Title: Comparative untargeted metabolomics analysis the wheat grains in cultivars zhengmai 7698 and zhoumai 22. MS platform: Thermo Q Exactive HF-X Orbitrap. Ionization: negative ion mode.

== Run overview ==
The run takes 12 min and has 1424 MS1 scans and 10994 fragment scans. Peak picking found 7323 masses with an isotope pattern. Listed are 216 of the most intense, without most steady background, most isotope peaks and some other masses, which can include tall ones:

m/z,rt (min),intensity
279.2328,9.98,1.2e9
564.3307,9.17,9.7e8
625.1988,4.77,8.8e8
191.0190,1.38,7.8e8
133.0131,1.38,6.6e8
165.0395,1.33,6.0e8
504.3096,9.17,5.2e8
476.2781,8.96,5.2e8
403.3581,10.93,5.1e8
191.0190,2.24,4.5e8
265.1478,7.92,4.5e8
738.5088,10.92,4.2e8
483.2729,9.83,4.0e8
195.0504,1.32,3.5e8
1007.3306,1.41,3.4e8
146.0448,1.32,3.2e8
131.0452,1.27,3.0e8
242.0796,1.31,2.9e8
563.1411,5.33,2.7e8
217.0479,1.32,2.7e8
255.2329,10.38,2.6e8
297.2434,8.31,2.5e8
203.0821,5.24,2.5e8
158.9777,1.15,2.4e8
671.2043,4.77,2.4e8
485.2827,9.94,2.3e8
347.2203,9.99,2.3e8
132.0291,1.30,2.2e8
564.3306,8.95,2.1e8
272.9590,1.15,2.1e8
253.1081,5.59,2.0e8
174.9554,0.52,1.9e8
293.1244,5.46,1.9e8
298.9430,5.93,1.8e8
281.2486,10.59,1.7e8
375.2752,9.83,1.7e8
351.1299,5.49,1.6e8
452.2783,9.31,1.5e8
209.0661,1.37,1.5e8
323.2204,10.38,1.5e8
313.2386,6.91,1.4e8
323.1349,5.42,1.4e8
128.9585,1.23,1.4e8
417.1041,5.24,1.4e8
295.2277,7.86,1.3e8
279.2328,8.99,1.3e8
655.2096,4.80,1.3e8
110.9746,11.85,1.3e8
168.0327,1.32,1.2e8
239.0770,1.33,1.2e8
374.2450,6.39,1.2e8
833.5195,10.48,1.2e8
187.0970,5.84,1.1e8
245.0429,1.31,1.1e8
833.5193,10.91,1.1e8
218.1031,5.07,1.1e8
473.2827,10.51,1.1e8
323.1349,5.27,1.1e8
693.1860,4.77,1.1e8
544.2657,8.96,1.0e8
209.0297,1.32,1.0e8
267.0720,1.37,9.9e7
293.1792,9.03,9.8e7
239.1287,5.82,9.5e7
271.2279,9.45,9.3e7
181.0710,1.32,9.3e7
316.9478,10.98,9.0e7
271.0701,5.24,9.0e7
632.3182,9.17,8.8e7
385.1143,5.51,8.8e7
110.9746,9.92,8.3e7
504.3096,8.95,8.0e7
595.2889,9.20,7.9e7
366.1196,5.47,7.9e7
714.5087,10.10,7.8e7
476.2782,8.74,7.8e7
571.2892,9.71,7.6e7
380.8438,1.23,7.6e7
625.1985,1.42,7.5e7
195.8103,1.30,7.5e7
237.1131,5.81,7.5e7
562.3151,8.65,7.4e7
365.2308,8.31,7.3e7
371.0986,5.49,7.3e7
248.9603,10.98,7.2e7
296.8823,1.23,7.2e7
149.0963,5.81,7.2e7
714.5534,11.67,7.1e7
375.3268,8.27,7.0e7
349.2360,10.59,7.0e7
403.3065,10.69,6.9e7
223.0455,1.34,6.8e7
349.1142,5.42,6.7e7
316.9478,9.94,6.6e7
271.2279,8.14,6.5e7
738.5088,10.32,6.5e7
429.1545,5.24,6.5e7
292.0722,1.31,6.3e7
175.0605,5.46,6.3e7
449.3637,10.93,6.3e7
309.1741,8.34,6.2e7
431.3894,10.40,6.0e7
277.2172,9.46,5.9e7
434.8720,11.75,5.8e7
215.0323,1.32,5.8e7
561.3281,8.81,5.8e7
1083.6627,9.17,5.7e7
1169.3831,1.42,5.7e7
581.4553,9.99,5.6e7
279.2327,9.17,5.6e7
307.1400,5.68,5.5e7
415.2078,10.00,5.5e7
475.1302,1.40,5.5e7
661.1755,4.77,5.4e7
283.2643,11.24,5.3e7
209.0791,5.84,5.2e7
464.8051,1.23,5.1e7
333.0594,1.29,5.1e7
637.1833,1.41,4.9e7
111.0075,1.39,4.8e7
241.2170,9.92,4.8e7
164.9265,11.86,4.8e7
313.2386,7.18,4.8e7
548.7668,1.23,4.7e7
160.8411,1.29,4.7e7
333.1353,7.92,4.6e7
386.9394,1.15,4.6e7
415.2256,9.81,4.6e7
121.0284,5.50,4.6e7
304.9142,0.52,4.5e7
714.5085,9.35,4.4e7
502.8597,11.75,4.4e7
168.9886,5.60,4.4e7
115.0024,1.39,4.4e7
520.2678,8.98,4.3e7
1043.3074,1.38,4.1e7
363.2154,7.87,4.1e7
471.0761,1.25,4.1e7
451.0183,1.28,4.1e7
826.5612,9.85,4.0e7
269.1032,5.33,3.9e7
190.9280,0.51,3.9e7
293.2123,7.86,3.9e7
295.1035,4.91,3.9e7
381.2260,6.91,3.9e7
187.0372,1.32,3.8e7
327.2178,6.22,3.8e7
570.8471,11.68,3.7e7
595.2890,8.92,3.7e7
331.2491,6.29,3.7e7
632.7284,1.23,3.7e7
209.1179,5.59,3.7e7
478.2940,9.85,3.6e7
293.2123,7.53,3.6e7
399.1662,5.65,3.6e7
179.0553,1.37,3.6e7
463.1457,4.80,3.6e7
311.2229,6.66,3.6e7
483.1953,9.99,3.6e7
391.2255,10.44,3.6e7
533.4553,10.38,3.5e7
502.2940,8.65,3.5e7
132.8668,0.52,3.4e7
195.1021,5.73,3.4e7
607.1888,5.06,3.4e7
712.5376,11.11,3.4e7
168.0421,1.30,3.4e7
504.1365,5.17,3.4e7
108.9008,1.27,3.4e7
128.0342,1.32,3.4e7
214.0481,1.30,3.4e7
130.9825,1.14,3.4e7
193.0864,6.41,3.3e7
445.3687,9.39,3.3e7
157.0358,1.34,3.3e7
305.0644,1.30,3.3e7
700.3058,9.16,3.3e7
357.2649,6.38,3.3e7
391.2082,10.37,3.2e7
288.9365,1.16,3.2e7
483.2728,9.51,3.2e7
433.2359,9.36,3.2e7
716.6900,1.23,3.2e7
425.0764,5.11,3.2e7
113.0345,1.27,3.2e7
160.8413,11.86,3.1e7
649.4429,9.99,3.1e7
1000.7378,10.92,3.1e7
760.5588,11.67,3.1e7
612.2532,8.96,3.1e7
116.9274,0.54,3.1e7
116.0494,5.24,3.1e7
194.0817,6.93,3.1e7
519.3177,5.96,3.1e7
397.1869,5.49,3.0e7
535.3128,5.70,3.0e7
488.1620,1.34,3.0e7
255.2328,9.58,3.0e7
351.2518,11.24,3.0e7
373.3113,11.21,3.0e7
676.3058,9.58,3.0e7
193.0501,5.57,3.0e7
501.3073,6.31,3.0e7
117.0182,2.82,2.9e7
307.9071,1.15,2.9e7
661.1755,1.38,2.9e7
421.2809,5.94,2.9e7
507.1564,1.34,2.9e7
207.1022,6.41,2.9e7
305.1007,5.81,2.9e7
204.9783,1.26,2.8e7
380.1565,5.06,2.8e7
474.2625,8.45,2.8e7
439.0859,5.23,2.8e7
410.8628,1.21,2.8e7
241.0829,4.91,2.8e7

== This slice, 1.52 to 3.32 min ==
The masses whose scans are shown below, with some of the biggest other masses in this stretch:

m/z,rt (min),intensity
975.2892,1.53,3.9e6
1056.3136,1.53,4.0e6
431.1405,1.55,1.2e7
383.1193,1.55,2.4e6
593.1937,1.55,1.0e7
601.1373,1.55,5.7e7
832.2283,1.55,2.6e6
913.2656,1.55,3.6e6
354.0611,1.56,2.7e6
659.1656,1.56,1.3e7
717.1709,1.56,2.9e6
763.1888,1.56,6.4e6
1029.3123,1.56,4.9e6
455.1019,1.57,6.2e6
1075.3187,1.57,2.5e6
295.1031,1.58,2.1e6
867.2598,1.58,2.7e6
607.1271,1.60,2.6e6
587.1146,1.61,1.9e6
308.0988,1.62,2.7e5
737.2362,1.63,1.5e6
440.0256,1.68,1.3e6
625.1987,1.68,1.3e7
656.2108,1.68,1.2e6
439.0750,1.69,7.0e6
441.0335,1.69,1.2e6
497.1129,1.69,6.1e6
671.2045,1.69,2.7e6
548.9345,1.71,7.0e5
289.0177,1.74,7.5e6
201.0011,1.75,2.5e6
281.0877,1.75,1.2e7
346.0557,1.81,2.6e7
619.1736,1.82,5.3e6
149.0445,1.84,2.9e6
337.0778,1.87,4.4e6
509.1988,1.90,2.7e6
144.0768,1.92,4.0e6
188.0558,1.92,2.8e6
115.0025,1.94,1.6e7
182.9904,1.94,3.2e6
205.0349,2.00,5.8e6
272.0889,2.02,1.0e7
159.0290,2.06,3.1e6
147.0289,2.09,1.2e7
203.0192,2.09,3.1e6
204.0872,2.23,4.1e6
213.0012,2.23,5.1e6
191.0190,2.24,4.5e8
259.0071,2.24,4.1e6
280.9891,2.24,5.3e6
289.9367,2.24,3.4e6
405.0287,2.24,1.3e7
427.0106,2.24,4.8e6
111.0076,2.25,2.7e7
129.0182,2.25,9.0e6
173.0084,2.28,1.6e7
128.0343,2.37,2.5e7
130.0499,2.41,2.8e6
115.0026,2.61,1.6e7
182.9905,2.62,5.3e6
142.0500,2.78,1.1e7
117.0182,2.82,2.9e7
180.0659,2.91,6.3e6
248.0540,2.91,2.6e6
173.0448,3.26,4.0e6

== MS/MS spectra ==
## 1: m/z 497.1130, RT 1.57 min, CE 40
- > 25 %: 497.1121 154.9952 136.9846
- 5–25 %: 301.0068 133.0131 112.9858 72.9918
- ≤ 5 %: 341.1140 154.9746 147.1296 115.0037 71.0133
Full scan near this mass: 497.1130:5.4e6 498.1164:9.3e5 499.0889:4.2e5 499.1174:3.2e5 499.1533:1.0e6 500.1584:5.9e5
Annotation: Best ion formula, uncertain: C16H26NaO16-. Another ion of the same compound would help confirm this.
Annotated peaks:
- 497.1121 = C16H26NaO16- precursor
- 154.9952 = C4H4NaO5-
- 136.9846 = C4H2NaO4-
- 133.0131 = C4H5O5-
- 115.0037 = C4H3O4-
- 112.9858 = C2H2NaO4-
- 72.9918 = C2HO3-

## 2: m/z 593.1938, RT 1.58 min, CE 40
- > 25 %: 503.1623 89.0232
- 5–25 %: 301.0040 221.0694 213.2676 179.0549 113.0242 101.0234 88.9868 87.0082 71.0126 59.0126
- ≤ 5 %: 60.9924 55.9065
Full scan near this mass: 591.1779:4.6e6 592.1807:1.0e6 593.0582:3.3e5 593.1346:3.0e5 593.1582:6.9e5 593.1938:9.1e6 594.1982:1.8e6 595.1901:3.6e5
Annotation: Best ion formula, uncertain: C21H37O19-.
Annotated peaks:
- 179.0549 = C6H11O6-
- 113.0242 = C5H5O3-
- 101.0234 = C4H5O3-
- 89.0232 = C3H5O3-
- 88.9868 = C2HO4-
- 87.0082 = C3H3O3-
- 71.0126 = C3H3O2-
- 60.9924 = CHO3-
- 59.0126 = C2H3O2-

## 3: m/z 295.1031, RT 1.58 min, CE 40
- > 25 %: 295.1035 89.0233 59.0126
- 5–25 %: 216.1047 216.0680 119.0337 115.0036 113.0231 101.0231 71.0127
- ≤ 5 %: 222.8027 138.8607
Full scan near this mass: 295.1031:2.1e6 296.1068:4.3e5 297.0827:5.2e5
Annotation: No confident formula. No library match.

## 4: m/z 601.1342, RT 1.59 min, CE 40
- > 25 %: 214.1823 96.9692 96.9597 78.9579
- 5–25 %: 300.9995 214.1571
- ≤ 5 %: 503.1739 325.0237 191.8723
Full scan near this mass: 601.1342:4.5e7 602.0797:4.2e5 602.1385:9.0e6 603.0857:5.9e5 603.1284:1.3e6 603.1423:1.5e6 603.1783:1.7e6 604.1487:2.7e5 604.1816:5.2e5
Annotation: Reads as inorganic or metal-containing ion. A better scan would help confirm this.

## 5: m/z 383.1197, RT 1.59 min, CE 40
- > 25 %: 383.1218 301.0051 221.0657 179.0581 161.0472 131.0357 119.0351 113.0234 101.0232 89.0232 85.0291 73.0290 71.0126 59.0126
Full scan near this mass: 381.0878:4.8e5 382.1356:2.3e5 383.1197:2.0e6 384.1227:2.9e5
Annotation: Losses from the precursor: C6H10O5 to 221.0657, C12H20O10 to 59.0126. No confident formula. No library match.

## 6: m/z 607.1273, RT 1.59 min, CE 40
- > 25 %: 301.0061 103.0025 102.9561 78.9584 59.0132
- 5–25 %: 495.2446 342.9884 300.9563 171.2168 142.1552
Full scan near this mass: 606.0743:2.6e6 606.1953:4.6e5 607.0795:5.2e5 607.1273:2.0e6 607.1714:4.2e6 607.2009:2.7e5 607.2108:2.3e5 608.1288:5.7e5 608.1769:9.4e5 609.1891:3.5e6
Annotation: No confident formula. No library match. The spectrum may be mixed.

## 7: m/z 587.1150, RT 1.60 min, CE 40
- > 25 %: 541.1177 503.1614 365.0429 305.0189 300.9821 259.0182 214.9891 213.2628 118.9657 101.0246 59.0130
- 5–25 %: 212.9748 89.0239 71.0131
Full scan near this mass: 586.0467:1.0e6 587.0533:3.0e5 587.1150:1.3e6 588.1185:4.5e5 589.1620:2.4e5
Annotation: No confident formula. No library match.

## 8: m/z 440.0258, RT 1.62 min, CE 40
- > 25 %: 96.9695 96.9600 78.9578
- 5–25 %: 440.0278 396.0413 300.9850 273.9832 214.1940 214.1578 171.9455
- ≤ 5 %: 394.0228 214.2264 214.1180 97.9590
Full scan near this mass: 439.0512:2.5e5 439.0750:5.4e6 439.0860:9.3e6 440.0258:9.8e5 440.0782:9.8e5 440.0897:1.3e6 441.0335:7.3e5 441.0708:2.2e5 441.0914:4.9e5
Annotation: Reads as inorganic or metal-containing ion. The spectrum may be mixed.

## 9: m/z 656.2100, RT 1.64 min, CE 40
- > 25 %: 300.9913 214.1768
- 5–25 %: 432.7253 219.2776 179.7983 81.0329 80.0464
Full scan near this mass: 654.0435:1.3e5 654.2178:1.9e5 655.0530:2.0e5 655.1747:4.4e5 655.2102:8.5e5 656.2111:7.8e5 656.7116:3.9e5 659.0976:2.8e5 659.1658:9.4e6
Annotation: Best ion formula, uncertain: C26H39O19-. What was isolated is the M+1 isotope of that ion.

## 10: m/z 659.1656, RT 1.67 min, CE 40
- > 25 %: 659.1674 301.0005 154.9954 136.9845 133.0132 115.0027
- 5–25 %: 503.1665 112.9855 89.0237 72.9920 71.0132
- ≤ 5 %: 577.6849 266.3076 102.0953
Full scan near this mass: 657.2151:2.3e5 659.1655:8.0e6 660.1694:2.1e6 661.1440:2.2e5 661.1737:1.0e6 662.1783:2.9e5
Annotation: No confident formula. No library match.

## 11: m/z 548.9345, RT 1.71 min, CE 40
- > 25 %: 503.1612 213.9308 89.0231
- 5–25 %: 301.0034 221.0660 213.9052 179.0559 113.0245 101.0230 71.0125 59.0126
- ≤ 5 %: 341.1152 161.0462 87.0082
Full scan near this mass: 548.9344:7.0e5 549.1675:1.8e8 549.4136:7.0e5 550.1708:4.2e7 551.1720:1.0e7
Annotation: No confident formula. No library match. The spectrum may be mixed.

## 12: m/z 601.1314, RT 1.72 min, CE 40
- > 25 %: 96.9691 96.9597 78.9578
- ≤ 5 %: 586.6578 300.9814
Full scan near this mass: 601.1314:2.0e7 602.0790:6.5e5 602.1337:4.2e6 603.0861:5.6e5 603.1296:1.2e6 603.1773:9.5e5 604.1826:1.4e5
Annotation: Reads as inorganic or metal-containing ion. A better scan would help confirm this.

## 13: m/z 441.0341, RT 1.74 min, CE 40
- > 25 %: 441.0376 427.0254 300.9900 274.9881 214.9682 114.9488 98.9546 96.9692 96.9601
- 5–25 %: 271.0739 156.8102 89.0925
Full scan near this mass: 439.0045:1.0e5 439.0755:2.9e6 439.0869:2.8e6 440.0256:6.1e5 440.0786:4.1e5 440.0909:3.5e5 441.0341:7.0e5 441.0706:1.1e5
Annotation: Reads as inorganic or metal-containing ion.

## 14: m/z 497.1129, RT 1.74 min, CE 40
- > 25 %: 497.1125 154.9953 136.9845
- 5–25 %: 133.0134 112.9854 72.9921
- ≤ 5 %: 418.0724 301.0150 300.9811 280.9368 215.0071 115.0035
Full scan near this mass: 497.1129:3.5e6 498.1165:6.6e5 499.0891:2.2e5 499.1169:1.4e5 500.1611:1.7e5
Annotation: Best ion formula, uncertain: C16H26NaO16-. Another ion of the same compound would help confirm this.
Annotated peaks:
- 497.1125 = C16H26NaO16- precursor
- 154.9953 = C4H4NaO5-
- 136.9845 = C4H2NaO4-
- 133.0134 = C4H5O5-
- 115.0035 = C4H3O4-
- 112.9854 = C2H2NaO4-
- 72.9921 = C2HO3-

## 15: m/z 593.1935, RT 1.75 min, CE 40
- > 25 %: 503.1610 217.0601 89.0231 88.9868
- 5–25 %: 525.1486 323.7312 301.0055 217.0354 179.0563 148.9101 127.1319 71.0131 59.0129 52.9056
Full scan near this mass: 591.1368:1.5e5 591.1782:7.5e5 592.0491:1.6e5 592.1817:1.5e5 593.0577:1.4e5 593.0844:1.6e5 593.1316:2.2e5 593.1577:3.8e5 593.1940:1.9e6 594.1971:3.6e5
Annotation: Best ion formula, uncertain: C21H37O19-. A better scan would help confirm this.

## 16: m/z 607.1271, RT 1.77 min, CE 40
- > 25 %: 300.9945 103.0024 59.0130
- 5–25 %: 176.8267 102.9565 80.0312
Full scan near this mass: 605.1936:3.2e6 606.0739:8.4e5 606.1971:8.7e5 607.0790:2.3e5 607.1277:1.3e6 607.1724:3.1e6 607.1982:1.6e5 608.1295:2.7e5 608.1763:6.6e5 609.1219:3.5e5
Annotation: No confident formula. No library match. The spectrum may be mixed.

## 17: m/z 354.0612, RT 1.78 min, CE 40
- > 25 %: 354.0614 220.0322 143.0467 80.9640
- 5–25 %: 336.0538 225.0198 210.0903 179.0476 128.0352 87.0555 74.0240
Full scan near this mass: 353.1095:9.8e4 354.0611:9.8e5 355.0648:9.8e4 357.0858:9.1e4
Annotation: No confident formula. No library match.

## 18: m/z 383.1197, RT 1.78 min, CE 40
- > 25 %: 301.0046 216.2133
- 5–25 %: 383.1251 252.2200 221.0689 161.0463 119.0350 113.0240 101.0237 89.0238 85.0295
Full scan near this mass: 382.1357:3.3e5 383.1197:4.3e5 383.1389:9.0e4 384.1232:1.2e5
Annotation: Best ion formula, uncertain: C14H23O12-. A better scan would help confirm this. Much of the strong signal is not assigned to this ion.

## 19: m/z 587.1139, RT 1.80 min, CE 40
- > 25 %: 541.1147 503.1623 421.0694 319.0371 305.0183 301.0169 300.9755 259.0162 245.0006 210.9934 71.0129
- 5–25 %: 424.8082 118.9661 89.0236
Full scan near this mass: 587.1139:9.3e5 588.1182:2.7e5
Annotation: No confident formula. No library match.

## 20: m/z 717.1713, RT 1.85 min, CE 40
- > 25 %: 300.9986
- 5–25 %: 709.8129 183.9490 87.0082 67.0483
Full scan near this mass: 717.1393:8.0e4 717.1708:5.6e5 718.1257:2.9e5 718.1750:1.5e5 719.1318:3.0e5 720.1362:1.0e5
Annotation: Best ion formula, uncertain: C24H36F3O21-. Another ion of the same compound would help confirm this.
Annotated peaks:
- 87.0082 = C3H3O3-

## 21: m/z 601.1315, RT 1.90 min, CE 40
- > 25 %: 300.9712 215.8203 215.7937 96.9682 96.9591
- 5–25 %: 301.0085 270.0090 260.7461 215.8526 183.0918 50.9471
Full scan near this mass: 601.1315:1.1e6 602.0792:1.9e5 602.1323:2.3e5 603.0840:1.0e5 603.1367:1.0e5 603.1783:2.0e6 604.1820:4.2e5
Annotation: Reads as inorganic or metal-containing ion.

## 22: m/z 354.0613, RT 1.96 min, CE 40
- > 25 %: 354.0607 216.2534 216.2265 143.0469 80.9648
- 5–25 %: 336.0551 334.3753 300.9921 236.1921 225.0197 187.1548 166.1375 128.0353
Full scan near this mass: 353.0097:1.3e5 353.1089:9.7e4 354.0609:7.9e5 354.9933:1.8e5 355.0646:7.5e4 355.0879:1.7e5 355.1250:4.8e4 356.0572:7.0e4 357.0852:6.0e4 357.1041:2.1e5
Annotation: Best ion formula, uncertain: C10H16N3O9S-.

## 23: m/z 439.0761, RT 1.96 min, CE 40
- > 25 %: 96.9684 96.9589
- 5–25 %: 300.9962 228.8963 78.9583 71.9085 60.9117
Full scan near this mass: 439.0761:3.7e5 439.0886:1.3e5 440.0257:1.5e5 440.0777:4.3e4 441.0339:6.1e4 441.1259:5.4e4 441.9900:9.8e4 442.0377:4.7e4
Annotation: Reads as inorganic or metal-containing ion. A better scan would help confirm this.

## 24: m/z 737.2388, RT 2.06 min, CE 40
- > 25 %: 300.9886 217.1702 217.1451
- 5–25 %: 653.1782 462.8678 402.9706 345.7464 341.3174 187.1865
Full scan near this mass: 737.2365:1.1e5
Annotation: Candidate ion formulas, none certain: C33H41N2O17-, score 0.09. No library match.

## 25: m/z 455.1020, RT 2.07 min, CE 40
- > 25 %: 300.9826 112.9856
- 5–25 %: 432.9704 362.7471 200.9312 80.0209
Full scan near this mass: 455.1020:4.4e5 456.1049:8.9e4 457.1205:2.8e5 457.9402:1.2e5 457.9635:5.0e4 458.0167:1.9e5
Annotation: Candidate ion formulas, none certain: C22H20FN4O2S2-, score 0.23. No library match.

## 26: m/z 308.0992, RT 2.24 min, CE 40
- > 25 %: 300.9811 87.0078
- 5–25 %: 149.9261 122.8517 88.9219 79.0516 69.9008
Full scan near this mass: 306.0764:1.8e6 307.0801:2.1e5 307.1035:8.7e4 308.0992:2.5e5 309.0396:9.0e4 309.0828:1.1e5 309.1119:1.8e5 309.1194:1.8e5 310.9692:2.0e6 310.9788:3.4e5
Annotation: Best ion formula, uncertain: C11H18NO9-. A better scan would help confirm this. Much of the strong signal is not assigned to this ion.

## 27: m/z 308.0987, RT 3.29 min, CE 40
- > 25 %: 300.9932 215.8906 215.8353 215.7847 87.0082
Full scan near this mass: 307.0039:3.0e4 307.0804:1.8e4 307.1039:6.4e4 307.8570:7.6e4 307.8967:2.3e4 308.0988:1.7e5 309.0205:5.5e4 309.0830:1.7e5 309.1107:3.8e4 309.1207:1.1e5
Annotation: Best ion formula, uncertain: C11H18NO9-. Much of the strong signal is not assigned to this ion.

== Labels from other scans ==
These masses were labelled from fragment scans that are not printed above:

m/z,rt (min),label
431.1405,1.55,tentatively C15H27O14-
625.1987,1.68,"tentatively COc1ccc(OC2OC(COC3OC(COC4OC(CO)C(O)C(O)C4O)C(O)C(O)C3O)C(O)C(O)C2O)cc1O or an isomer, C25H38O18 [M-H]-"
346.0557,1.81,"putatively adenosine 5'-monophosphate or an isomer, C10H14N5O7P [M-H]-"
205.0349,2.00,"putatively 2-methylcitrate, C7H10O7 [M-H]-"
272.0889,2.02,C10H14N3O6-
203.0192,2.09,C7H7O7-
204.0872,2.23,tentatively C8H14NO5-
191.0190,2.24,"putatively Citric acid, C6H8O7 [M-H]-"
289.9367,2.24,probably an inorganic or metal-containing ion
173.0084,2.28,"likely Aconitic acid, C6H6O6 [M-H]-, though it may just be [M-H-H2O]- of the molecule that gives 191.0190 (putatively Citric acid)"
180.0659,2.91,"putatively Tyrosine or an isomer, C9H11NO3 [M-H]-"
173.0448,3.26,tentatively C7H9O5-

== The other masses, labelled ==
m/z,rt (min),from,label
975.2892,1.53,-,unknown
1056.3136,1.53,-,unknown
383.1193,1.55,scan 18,tentatively C14H23O12- (the spectrum may be mixed)
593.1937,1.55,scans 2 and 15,tentatively C21H37O19-
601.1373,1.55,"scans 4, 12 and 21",probably an inorganic or metal-containing ion
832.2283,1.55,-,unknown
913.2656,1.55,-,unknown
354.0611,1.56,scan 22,tentatively C10H16N3O9S-
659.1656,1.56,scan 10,unknown
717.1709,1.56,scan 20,tentatively C24H36F3O21-
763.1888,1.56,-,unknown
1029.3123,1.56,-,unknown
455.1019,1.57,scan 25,unknown
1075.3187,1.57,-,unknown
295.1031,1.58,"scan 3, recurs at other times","unknown (perhaps background, or a peak's tail)"
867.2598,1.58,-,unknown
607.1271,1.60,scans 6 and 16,unknown
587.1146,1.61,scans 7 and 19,unknown
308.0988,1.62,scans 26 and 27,tentatively C11H18NO9- (the spectrum may be mixed)
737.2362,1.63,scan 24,unknown
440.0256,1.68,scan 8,probably an inorganic or metal-containing ion
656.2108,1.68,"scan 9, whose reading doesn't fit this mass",unknown
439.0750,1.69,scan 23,probably an inorganic or metal-containing ion
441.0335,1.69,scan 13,probably an inorganic or metal-containing ion
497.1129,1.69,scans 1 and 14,tentatively C16H26NaO16-
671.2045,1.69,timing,probably [M+HCOO]- of the molecule that gives 625.1987 (C25H38O18)
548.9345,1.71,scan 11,unknown
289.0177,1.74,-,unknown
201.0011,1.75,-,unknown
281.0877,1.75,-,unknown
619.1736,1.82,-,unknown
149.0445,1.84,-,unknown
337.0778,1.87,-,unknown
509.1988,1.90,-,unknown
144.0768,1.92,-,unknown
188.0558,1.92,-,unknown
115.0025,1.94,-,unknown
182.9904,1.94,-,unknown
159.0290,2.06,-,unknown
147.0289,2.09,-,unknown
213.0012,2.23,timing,probably [M+Na-2H]- of the molecule that gives 191.0190 (putatively Citric acid)
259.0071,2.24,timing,probably [M-H+HCOONa]- of the molecule that gives 191.0190 (putatively Citric acid)
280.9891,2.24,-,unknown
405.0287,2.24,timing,probably [2M+Na-2H]- of the molecule that gives 191.0190 (putatively Citric acid)
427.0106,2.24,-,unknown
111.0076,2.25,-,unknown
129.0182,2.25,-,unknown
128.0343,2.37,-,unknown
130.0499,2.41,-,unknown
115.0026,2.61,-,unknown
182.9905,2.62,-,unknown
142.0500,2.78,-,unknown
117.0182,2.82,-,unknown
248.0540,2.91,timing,probably [M-H+HCOONa]- of the molecule that gives 180.0659 (putatively Tyrosine or an isomer)

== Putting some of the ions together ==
- At 1.68 min, 2 masses probably come from one molecule, tentatively COc1ccc(OC2OC(COC3OC(COC4OC(CO)C(O)C(O)C4O)C(O)C(O)C3O)C(O)C(O)C2O)cc1O or an isomer (C25H38O18): 625.1987 [M-H]- and 671.2045 [M+HCOO]-.
- At 2.24 min, 4 masses probably come from one molecule, putatively Citric acid (C6H8O7): 191.0190 [M-H]-, 213.0012 [M+Na-2H]-, 259.0071 [M-H+HCOONa]- and 405.0287 [2M+Na-2H]-.
- At 2.91 min, 2 masses probably come from one molecule, putatively Tyrosine or an isomer (C9H11NO3): 180.0659 [M-H]- and 248.0540 [M-H+HCOONa]-.